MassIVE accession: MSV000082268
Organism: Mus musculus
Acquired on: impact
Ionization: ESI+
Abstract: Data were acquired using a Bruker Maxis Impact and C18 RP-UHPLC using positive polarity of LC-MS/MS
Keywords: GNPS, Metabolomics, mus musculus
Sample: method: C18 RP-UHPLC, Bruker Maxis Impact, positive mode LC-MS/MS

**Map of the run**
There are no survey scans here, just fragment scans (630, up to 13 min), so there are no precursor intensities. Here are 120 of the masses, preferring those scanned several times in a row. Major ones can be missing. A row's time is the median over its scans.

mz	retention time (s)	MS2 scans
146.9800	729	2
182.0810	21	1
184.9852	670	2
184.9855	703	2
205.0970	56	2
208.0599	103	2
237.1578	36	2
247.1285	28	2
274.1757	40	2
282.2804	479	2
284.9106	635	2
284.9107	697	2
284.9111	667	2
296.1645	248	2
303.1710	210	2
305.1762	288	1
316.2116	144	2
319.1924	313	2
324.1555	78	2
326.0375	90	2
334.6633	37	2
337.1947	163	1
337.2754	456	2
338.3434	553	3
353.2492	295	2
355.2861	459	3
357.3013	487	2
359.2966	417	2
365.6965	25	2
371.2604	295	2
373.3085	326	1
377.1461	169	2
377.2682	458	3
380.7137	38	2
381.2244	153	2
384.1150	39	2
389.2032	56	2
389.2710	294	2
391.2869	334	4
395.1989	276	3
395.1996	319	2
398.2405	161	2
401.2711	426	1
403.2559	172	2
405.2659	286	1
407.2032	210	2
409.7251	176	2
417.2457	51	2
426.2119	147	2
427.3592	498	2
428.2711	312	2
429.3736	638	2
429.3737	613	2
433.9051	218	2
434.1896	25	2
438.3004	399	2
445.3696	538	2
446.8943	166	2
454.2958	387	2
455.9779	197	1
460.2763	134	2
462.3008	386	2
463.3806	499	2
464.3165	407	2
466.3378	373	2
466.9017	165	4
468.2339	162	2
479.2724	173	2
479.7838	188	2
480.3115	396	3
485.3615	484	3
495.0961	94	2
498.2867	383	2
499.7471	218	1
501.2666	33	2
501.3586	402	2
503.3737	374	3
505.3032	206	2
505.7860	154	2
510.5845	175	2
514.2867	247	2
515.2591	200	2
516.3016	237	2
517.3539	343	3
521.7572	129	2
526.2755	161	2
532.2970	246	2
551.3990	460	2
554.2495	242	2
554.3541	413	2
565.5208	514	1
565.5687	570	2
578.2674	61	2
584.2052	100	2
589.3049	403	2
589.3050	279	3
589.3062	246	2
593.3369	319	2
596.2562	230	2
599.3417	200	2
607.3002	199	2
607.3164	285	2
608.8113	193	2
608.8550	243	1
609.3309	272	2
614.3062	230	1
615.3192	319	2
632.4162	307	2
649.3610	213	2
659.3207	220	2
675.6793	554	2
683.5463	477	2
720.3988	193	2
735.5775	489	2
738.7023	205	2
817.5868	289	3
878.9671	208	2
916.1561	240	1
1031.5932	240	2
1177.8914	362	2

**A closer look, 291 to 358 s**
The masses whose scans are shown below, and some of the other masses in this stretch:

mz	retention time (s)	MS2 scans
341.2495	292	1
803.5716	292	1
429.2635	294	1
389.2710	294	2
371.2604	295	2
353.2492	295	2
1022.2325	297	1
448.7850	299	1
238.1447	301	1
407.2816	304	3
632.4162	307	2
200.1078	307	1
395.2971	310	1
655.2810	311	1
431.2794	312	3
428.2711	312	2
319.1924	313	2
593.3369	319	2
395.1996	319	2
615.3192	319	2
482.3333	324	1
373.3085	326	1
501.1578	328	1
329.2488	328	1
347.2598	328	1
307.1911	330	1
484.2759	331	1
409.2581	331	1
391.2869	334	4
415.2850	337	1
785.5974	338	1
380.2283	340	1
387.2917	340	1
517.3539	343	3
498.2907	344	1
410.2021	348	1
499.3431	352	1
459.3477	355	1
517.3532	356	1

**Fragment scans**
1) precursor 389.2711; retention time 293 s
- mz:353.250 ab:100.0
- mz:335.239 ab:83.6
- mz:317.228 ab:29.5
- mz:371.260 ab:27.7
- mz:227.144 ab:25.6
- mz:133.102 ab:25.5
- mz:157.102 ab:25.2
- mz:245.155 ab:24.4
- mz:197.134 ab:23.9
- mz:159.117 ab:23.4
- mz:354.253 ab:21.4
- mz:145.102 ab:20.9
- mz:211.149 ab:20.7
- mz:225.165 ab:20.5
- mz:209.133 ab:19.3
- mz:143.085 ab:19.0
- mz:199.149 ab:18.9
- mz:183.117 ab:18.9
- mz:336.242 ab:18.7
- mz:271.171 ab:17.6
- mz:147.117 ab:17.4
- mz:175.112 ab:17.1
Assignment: [M+H-H2O]+ of C24H38O5, probably 7-Ketodeoxycholic acid, CC(CCC(=O)O)C1CCC2C3C(=O)CC4CC(O)CCC4(C)C3CC(O)C12C.
Ranked candidates: 7-Ketodeoxycholic acid, CC(CCC(=O)O)C1CCC2C3C(=O)CC4CC(O)CCC4(C)C3CC(O)C12C as [M+H-H2O]+: 0.74; 9(11),(5beta)-Cholenic acid-3alpha-ol-12-one, CC(CCC(=O)O)C1CCC2C3CCC4CC(O)CCC4(C)C3=CC(=O)C12C as [M+H]+: 0.04; not listed: 0.22
Peaks: 371.260 C24H35O3+; 353.250 C24H33O2+; 335.239 C24H31O+; 317.228 C24H29+; 271.171 C18H23O2+; 245.155 C16H21O2+; 227.144 C16H19O+; 225.165 C17H21+; 211.149 C16H19+; 209.133 C16H17+; 199.149 C15H19+; 197.134 C15H17+; 183.117 C14H15+; 175.112 C12H15O+; 159.117 C12H15+; 157.102 C12H13+; 147.117 C11H15+; 145.102 C11H13+; 143.085 C11H11+; 133.102 C10H13+

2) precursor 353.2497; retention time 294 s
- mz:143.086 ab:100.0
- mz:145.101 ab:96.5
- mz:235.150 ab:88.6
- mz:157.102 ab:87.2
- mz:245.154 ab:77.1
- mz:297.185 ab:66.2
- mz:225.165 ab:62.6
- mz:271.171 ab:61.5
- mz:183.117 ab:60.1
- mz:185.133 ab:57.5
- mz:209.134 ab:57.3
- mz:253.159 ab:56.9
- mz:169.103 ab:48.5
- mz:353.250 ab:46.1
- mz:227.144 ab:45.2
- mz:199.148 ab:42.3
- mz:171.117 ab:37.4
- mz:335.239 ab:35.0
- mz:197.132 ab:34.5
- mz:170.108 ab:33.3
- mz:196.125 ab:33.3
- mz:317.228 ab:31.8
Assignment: The ion is C24H33O2+. Possibly formed in the source.
Peaks: 353.250 C24H33O2+ precursor; 335.239 C24H31O+; 317.228 C24H29+; 297.185 C20H25O2+; 271.171 C18H23O2+; 253.159 C18H21O+; 245.154 C16H21O2+; 235.150 C18H19+; 227.144 C16H19O+; 225.165 C17H21+; 209.134 C16H17+; 199.148 C15H19+; 197.132 C15H17+; 196.125 C15H16+•; 185.133 C14H17+; 183.117 C14H15+; 171.117 C13H15+; 170.108 C13H14+•; 169.103 C13H13+; 157.102 C12H13+; 145.101 C11H13+; 143.086 C11H11+

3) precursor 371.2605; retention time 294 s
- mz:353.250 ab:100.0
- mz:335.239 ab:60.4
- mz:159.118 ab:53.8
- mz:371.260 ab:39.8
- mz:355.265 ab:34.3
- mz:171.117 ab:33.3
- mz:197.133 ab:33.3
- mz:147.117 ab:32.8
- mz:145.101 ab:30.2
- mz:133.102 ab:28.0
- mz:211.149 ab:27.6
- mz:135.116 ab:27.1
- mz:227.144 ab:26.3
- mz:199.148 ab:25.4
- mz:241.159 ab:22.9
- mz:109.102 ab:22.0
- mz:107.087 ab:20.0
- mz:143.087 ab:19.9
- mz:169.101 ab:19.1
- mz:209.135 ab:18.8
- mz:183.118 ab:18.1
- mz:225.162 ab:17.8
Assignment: Elutes with scan 1, and together they fit one molecule, C24H38O5, as [M+H-H2O]+ there and [M+H-2H2O]+ here. So this ion is probably C24H35O3+.
Peaks: 371.260 C24H35O3+ precursor; 353.250 C24H33O2+; 335.239 C24H31O+; 241.159 C17H21O+; 227.144 C16H19O+; 211.149 C16H19+; 199.148 C15H19+; 197.133 C15H17+; 183.118 C14H15+; 171.117 C13H15+; 169.101 C13H13+; 159.118 C12H15+; 147.117 C11H15+; 145.101 C11H13+; 143.087 C11H11+; 135.116 C10H15+; 133.102 C10H13+; 109.102 C8H13+; 107.087 C8H11+

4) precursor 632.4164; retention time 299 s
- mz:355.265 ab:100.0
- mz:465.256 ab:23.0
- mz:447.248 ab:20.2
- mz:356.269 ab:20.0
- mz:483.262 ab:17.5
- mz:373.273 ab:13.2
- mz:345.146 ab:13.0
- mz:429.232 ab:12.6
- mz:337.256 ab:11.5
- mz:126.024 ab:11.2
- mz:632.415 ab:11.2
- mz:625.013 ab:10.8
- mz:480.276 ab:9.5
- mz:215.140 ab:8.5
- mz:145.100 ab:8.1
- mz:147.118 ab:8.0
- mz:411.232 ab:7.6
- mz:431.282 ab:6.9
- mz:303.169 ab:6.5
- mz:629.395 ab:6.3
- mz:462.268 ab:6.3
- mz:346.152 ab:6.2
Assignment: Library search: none. No confident formula. By mass alone: 147.118 C11H15+.

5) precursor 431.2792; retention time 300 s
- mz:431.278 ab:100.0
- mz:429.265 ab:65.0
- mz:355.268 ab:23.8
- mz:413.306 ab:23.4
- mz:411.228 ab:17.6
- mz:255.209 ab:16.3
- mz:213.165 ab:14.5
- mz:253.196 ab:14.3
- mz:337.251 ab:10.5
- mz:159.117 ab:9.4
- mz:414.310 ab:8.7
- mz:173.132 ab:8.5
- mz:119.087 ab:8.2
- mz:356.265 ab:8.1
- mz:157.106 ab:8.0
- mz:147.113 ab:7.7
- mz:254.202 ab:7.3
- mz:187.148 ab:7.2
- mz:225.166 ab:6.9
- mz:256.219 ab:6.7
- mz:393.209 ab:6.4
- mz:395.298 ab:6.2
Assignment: The ion is C24H40NaO5+.

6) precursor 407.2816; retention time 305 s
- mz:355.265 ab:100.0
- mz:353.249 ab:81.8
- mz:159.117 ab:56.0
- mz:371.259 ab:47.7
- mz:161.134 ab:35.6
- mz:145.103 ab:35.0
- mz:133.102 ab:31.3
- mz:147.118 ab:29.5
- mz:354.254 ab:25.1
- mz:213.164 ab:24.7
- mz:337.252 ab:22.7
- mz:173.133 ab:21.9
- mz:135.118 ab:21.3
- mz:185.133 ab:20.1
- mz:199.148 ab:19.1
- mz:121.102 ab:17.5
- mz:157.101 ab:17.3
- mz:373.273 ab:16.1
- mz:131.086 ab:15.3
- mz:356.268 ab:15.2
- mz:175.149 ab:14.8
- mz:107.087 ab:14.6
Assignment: The ion is C24H39O5+. Class: Steroids and steroid derivatives.
Peaks: 371.259 C24H35O3+; 353.249 C24H33O2+; 213.164 C16H21+; 199.148 C15H19+; 185.133 C14H17+; 175.149 C13H19+; 173.133 C13H17+; 161.134 C12H17+; 159.117 C12H15+; 157.101 C12H13+; 147.118 C11H15+; 145.103 C11H13+; 135.118 C10H15+; 133.102 C10H13+; 131.086 C10H11+; 121.102 C9H13+

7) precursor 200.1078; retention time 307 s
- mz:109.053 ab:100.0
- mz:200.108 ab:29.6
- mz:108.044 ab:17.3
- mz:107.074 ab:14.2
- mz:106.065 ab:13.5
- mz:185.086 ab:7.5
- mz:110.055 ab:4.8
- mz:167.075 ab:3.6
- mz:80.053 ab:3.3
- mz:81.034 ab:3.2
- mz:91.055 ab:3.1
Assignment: [M+H]+ of C13H13NO; a weak lead is 3-(4-methylanilino)phenol, Cc1ccc(Nc2cccc(O)c2)cc1 or something close to it.
Peaks: 200.108 C13H14NO+ precursor; 109.053 C6H7NO+•; 108.044 C6H6NO+; 107.074 C7H9N+•; 106.065 C7H8N+

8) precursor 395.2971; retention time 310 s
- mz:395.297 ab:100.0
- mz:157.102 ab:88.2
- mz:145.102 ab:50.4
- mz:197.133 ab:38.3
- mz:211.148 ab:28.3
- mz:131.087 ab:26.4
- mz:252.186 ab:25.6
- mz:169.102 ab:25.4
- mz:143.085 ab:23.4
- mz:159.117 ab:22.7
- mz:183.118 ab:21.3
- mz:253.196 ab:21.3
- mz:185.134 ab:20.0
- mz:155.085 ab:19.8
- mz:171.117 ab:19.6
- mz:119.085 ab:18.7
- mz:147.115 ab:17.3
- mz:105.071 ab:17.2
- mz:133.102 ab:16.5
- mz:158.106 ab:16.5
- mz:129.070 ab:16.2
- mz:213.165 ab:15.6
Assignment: The ion is C27H39O2+. Class: Steroids and steroid derivatives.
Peaks: 395.297 C27H39O2+ precursor; 253.196 C19H25+; 252.186 C19H24+•; 213.165 C16H21+; 211.148 C16H19+; 197.133 C15H17+; 185.134 C14H17+; 183.118 C14H15+; 171.117 C13H15+; 169.102 C13H13+; 159.117 C12H15+; 157.102 C12H13+; 155.085 C12H11+; 145.102 C11H13+; 143.085 C11H11+; 133.102 C10H13+; 131.087 C10H11+; 129.070 C10H9+; 119.085 C9H11+; 105.071 C8H9+

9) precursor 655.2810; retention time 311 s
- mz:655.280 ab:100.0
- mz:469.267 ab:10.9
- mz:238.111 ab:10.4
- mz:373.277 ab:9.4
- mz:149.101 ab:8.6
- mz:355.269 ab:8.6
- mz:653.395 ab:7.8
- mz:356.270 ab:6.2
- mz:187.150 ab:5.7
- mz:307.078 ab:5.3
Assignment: Ion formula probably C36H39N4O8+. A better scan would help confirm this.

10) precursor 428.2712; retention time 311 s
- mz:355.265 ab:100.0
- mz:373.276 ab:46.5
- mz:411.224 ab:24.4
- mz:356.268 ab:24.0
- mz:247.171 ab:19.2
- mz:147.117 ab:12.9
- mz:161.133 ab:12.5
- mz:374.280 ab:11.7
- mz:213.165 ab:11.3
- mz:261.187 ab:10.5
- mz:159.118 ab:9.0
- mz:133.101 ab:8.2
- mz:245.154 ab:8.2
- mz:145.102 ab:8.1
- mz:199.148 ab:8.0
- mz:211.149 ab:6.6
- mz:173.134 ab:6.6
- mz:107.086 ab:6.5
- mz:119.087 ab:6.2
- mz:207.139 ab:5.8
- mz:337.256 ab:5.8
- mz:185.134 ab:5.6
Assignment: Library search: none. No confident formula. By mass alone: 173.134 C13H17+, 161.133 C12H17+, 159.118 C12H15+, 147.117 C11H15+, 145.102 C11H13+, 107.086 C8H11+.

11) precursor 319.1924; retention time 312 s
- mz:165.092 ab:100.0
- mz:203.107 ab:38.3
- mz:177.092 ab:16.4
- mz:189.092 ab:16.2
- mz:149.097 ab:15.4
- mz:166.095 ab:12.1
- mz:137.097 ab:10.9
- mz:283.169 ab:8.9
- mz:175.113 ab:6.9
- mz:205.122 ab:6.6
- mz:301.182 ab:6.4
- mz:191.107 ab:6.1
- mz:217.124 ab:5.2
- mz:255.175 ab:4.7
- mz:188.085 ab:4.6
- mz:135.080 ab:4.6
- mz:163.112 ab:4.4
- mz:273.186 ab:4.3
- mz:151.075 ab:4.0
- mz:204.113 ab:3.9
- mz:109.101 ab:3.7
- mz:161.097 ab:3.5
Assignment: C19H27O4+; most likely C19H26O4 as [M+H]+. No structure assigned.
Peaks: 301.182 C19H25O3+; 283.169 C19H23O2+; 273.186 C18H25O2+; 255.175 C18H23O+; 217.124 C14H17O2+; 205.122 C13H17O2+; 203.107 C13H15O2+; 191.107 C12H15O2+; 189.092 C12H13O2+; 177.092 C11H13O2+; 175.113 C12H15O+; 165.092 C10H13O2+; 163.112 C11H15O+; 151.075 C9H11O2+; 149.097 C10H13O+; 137.097 C9H13O+; 135.080 C9H11O+

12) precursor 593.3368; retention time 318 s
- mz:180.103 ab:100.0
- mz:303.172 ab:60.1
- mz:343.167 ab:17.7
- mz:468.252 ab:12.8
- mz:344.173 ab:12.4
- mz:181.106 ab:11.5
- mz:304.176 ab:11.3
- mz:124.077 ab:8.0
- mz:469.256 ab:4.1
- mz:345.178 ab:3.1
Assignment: [M+H]+ of C33H44N4O6; best candidate, uncertain: Urobilinogen, CCC1=C(C)C(Cc2[nH]c(Cc3[nH]c(CC4NC(=O)C(C)=C4CC)c(C)c3CCC(=O)O)c(CCC(=O)O)c2C)NC1=O.
Ranked candidates for C33H44N4O6 [M+H]+: Urobilinogen, CCC1=C(C)C(Cc2[nH]c(Cc3[nH]c(CC4NC(=O)C(C)=C4CC)c(C)c3CCC(=O)O)c(CCC(=O)O)c2C)NC1=O: 0.69; CCC1=C(C)C(Cc2[nH]c(Cc3[nH]c(CC4NC(=O)C(CC)=C4C)c(C)c3CCC(=O)O)c(CCC(=O)O)c2C)NC1=O: 0.06; not listed: 0.25
Peaks: 344.173 C19H24N2O4+•; 343.167 C19H23N2O4+; 303.172 C17H23N2O3+; 180.103 C10H14NO2+; 124.077 C7H10NO+

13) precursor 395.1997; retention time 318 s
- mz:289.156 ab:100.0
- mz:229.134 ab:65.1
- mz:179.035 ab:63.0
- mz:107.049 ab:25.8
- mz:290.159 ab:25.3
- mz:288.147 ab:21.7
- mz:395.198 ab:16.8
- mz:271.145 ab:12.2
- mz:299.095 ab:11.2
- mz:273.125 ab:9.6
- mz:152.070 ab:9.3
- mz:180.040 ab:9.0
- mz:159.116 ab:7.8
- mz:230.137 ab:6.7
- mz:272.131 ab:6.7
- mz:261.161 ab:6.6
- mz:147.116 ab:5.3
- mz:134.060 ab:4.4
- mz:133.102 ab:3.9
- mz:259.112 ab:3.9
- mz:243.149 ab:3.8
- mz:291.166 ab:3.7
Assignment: C23H27N2O4+; most likely C23H26N2O4 as [M+H]+. No structure assigned.
Peaks: 395.198 C23H27N2O4+ precursor; 299.095 C20H13NO2+•; 289.156 C16H21N2O3+; 288.147 C16H20N2O3+•; 273.125 C15H17N2O3+; 272.131 C16H18NO3+; 271.145 C16H19N2O2+; 261.161 C15H21N2O2+; 229.134 C14H17N2O+; 179.035 C9H7O4+; 152.070 C8H10NO2+; 147.116 C11H15+; 134.060 C8H8NO+; 107.049 C7H7O+

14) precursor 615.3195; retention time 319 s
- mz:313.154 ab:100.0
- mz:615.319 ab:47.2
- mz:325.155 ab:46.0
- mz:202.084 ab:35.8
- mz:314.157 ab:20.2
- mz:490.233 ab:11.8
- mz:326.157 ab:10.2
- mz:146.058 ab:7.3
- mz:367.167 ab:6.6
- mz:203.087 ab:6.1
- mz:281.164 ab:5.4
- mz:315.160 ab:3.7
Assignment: Appears at about the same time as scan 12, and the two masses fit one molecule, C33H44N4O6, as [M+H]+ there and [M+Na]+ here. [M+Na]+ of C33H44N4O6, probably Urobilinogen, CCC1=C(C)C(Cc2[nH]c(Cc3[nH]c(CC4NC(=O)C(C)=C4CC)c(C)c3CCC(=O)O)c(CCC(=O)O)c2C)NC1=O. Class: Tetrapyrroles and derivatives.
Ranked candidates for C33H44N4O6 [M+Na]+: Urobilinogen, CCC1=C(C)C(Cc2[nH]c(Cc3[nH]c(CC4NC(=O)C(C)=C4CC)c(C)c3CCC(=O)O)c(CCC(=O)O)c2C)NC1=O: 0.71; CCC1=C(C)C(Cc2[nH]c(Cc3[nH]c(CC4NC(=O)C(CC)=C4C)c(C)c3CCC(=O)O)c(CCC(=O)O)c2C)NC1=O: 0.08; not listed: 0.21
Peaks: 615.319 C33H44N4NaO6+ precursor; 146.058 C7H9NNaO+

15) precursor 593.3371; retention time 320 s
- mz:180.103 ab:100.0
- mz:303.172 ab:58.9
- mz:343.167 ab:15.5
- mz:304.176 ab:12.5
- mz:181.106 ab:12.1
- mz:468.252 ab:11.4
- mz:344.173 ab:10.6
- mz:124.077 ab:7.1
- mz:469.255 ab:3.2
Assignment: Appears at about the same time as scan 14, and the two masses fit one molecule, C33H44N4O6, as [M+Na]+ there and [M+H]+ here. [M+H]+ of C33H44N4O6; best candidate, uncertain: Urobilinogen, CCC1=C(C)C(Cc2[nH]c(Cc3[nH]c(CC4NC(=O)C(C)=C4CC)c(C)c3CCC(=O)O)c(CCC(=O)O)c2C)NC1=O.
Ranked candidates for C33H44N4O6 [M+H]+: Urobilinogen, CCC1=C(C)C(Cc2[nH]c(Cc3[nH]c(CC4NC(=O)C(C)=C4CC)c(C)c3CCC(=O)O)c(CCC(=O)O)c2C)NC1=O: 0.65; CCC1=C(C)C(Cc2[nH]c(Cc3[nH]c(CC4NC(=O)C(CC)=C4C)c(C)c3CCC(=O)O)c(CCC(=O)O)c2C)NC1=O: 0.06; not listed: 0.29
Peaks: 344.173 C19H24N2O4+•; 343.167 C19H23N2O4+; 303.172 C17H23N2O3+; 180.103 C10H14NO2+; 124.077 C7H10NO+

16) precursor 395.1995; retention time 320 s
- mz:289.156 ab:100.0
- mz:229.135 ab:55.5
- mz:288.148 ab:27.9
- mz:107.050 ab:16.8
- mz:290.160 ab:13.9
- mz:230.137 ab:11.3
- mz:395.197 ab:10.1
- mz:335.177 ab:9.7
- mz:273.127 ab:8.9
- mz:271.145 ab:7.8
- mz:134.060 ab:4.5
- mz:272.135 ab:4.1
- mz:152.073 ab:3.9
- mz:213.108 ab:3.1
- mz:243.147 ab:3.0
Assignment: C23H27N2O4+; most likely C23H26N2O4 as [M+H]+. No structure assigned.
Peaks: 395.197 C23H27N2O4+ precursor; 335.177 C21H23N2O2+; 289.156 C16H21N2O3+; 288.148 C16H20N2O3+•; 273.127 C20H17O+; 271.145 C16H19N2O2+; 229.135 C14H17N2O+; 134.060 C8H8NO+; 107.050 C7H7O+

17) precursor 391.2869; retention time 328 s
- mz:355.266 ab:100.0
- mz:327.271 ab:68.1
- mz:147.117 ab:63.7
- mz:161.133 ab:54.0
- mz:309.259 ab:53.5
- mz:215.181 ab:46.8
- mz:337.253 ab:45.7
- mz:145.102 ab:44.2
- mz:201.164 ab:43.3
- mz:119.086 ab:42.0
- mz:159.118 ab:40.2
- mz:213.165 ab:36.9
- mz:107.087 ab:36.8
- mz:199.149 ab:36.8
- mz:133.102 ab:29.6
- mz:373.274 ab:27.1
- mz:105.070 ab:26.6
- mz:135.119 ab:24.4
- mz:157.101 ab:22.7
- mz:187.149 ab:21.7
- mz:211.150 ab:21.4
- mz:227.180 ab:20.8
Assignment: [M+H]+ of 12-Ketolithocholic acid (C24H38O4); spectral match. CC(CCC(=O)O)C1CCC2C3CCC4CC(O)CCC4(C)C3CC(=O)C12C.
Peaks: 373.274 C24H37O3+; 355.266 C24H35O2+; 337.253 C24H33O+; 327.271 C23H35O+; 309.259 C23H33+; 227.180 C17H23+; 215.181 C16H23+; 213.165 C16H21+; 211.150 C16H19+; 201.164 C15H21+; 199.149 C15H19+; 187.149 C14H19+; 161.133 C12H17+; 159.118 C12H15+; 157.101 C12H13+; 147.117 C11H15+; 145.102 C11H13+; 133.102 C10H13+; 119.086 C9H11+; 107.087 C8H11+; 105.070 C8H9+

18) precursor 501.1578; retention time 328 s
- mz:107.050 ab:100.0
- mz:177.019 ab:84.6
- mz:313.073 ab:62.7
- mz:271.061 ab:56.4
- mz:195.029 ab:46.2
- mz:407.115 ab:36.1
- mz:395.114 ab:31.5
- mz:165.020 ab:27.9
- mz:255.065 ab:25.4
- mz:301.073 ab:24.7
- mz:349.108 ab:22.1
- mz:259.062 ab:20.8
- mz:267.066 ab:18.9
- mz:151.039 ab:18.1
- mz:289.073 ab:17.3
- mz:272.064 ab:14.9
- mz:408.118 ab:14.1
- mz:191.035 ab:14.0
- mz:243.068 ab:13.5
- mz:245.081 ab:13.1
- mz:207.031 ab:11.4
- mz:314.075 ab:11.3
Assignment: C29H25O8+; most likely C29H24O8 as [M+H]+. No structure assigned. Class: Diarylheptanoids.
Ranked candidates for C29H24O8 [M+H]+: gericudranin D, O=C1c2c(O)c(Cc3ccc(O)cc3)c(O)c(Cc3ccc(O)cc3)c2OC(c2ccc(O)cc2)C1O: 0.13; not listed: 0.87
Peaks: 407.115 C23H19O7+; 395.114 C22H19O7+; 349.108 C21H17O5+; 313.073 C17H13O6+; 301.073 C16H13O6+; 289.073 C15H13O6+; 271.061 C15H11O5+; 267.066 C16H11O4+; 259.062 C14H11O5+; 255.065 C15H11O4+; 245.081 C14H13O4+; 207.031 C10H7O5+; 195.029 C9H7O5+; 191.035 C10H7O4+; 177.019 C9H5O4+; 165.020 C8H5O4+; 151.039 C8H7O3+; 107.050 C7H7O+

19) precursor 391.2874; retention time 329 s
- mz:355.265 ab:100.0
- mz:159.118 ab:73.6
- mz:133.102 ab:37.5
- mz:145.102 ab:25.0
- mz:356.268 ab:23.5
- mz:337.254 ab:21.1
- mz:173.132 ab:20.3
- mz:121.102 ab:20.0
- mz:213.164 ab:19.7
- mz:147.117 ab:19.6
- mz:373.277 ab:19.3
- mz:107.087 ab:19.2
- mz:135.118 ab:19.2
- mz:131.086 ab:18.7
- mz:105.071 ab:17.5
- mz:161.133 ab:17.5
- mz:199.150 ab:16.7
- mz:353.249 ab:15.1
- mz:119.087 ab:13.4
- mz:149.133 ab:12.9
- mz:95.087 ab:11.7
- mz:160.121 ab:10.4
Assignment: C24H39O4+; most likely C24H38O4 as [M+H]+. No structure assigned.
Ranked candidates: CC(CCC(=O)O)C1CCC2C3CC(=O)C4CC(O)CCC4(C)C3CCC12C as [M+H]+: 0.16; 3beta,7beta-Dihydroxychol-5-en-24-oic Acid, CC(CCC(=O)O)C1CCC2C3C(O)C=C4CC(O)CCC4(C)C3CCC12C as [M+H]+: 0.06; Muricholic acid, CC(CCC(=O)O)C1CCC2C3C(O)C(O)C4CC(O)CCC4(C)C3CCC12C as [M+H-H2O]+: 0.04; 12alpha-hydroxy-3-oxo-5beta-cholan-24-oate, CC(CCC(=O)O)C1CCC2C3CCC4CC(=O)CCC4(C)C3CC(O)C12C as [M+H]+: 0.04; not listed: 0.70
Peaks: 373.277 C24H37O3+; 355.265 C24H35O2+; 337.254 C24H33O+; 213.164 C16H21+; 199.150 C15H19+; 173.132 C13H17+; 161.133 C12H17+; 159.118 C12H15+; 149.133 C11H17+; 147.117 C11H15+; 145.102 C11H13+; 135.118 C10H15+; 133.102 C10H13+; 131.086 C10H11+; 121.102 C9H13+; 107.087 C8H11+; 105.071 C8H9+; 95.087 C7H11+

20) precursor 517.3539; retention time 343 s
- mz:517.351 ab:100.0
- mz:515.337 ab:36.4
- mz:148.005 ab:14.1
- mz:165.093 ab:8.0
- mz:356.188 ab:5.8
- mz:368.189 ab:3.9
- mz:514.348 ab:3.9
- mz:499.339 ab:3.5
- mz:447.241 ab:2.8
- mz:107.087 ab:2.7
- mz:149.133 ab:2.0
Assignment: Ion formula probably C29H50NaO6+.

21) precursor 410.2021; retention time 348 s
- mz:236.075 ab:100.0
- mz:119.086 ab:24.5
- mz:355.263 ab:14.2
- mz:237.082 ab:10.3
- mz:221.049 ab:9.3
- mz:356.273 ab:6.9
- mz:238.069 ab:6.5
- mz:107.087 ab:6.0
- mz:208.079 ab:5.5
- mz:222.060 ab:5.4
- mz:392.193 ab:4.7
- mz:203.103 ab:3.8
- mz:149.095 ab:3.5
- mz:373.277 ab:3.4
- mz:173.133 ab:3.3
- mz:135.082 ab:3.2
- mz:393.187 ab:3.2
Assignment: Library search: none. No confident formula. By mass alone: 119.086 C9H11+, 107.087 C8H11+.

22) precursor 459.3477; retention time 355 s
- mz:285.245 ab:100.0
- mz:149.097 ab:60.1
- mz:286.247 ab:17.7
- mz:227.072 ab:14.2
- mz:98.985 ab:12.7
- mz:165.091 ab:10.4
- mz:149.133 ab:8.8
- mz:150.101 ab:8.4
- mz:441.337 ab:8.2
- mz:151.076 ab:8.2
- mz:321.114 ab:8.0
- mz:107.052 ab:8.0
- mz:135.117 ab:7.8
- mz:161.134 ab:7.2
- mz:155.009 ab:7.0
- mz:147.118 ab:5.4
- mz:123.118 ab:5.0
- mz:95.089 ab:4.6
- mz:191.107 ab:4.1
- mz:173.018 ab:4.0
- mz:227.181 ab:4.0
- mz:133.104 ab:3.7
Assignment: Ion formula probably C29H47O4+. This spectrum alone may not be enough to confirm it.
Peaks: 441.337 C29H45O3+; 285.245 C17H33O3+; 191.107 C12H15O2+; 165.091 C10H13O2+; 161.134 C12H17+; 151.076 C9H11O2+; 149.133 C11H17+; 149.097 C10H13O+; 147.118 C11H15+; 135.117 C10H15+; 123.118 C9H15+

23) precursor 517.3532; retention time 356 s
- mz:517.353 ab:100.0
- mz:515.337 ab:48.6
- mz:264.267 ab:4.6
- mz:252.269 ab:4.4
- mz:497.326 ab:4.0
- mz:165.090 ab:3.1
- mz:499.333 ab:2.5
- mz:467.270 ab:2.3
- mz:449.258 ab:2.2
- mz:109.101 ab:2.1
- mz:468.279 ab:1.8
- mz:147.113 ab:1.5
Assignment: Ion formula probably C29H50NaO6+.

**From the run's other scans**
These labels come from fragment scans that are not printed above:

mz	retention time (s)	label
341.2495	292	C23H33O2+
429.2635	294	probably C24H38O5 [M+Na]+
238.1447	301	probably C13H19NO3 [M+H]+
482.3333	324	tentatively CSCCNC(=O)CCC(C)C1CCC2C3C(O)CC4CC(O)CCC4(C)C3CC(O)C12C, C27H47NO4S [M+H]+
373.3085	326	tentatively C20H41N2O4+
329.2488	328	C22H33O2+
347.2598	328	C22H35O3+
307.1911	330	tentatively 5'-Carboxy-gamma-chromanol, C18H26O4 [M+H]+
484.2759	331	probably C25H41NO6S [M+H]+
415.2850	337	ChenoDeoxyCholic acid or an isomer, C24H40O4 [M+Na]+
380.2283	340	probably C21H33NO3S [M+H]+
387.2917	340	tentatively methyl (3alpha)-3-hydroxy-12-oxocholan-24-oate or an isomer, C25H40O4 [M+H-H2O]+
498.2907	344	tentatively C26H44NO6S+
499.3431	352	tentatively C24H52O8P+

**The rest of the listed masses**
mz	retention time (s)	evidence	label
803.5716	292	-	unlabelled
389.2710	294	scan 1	likely 7-Ketodeoxycholic acid, C24H38O5 [M+H-H2O]+
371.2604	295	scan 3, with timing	probably [M+H-2H2O]+ of the molecule that gives 389.2710 (likely 7-Ketodeoxycholic acid)
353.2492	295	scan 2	C24H33O2+
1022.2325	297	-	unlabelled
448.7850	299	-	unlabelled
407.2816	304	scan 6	C24H39O5+
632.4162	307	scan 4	unlabelled
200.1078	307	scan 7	tentatively 3-(4-methylanilino)phenol or an isomer, C13H13NO [M+H]+
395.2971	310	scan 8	C27H39O2+
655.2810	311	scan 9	tentatively C36H39N4O8+
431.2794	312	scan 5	probably C24H40NaO5+
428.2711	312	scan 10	unlabelled
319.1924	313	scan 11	probably C19H26O4 [M+H]+
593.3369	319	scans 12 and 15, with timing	probably [M+H]+ of the molecule that gives 615.3192 (likely Urobilinogen)
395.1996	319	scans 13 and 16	probably C23H26N2O4 [M+H]+
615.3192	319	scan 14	likely Urobilinogen, C33H44N4O6 [M+Na]+
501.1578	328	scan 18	probably C29H24O8 [M+H]+
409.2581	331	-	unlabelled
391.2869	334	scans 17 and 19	putatively 12-Ketolithocholic acid, C24H38O4 [M+H]+
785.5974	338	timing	probably [2M+H]+ of the molecule that gives 415.2850 (ChenoDeoxyCholic acid or an isomer)
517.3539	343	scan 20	tentatively C29H50NaO6+
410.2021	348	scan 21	unlabelled
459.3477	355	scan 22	tentatively C29H47O4+
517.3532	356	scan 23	tentatively C29H50NaO6+

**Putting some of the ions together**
- At 294 s, 2 masses probably come from one molecule, likely 7-Ketodeoxycholic acid (C24H38O5): 389.2710 [M+H-H2O]+ and 371.2604 [M+H-2H2O]+.
- At 319 s, 2 masses probably come from one molecule, likely Urobilinogen (C33H44N4O6): 615.3192 [M+Na]+ and 593.3369 [M+H]+.
- At 337 s, 2 masses probably come from one molecule, ChenoDeoxyCholic acid or an isomer (C24H40O4): 415.2850 [M+Na]+ and 785.5974 [2M+H]+.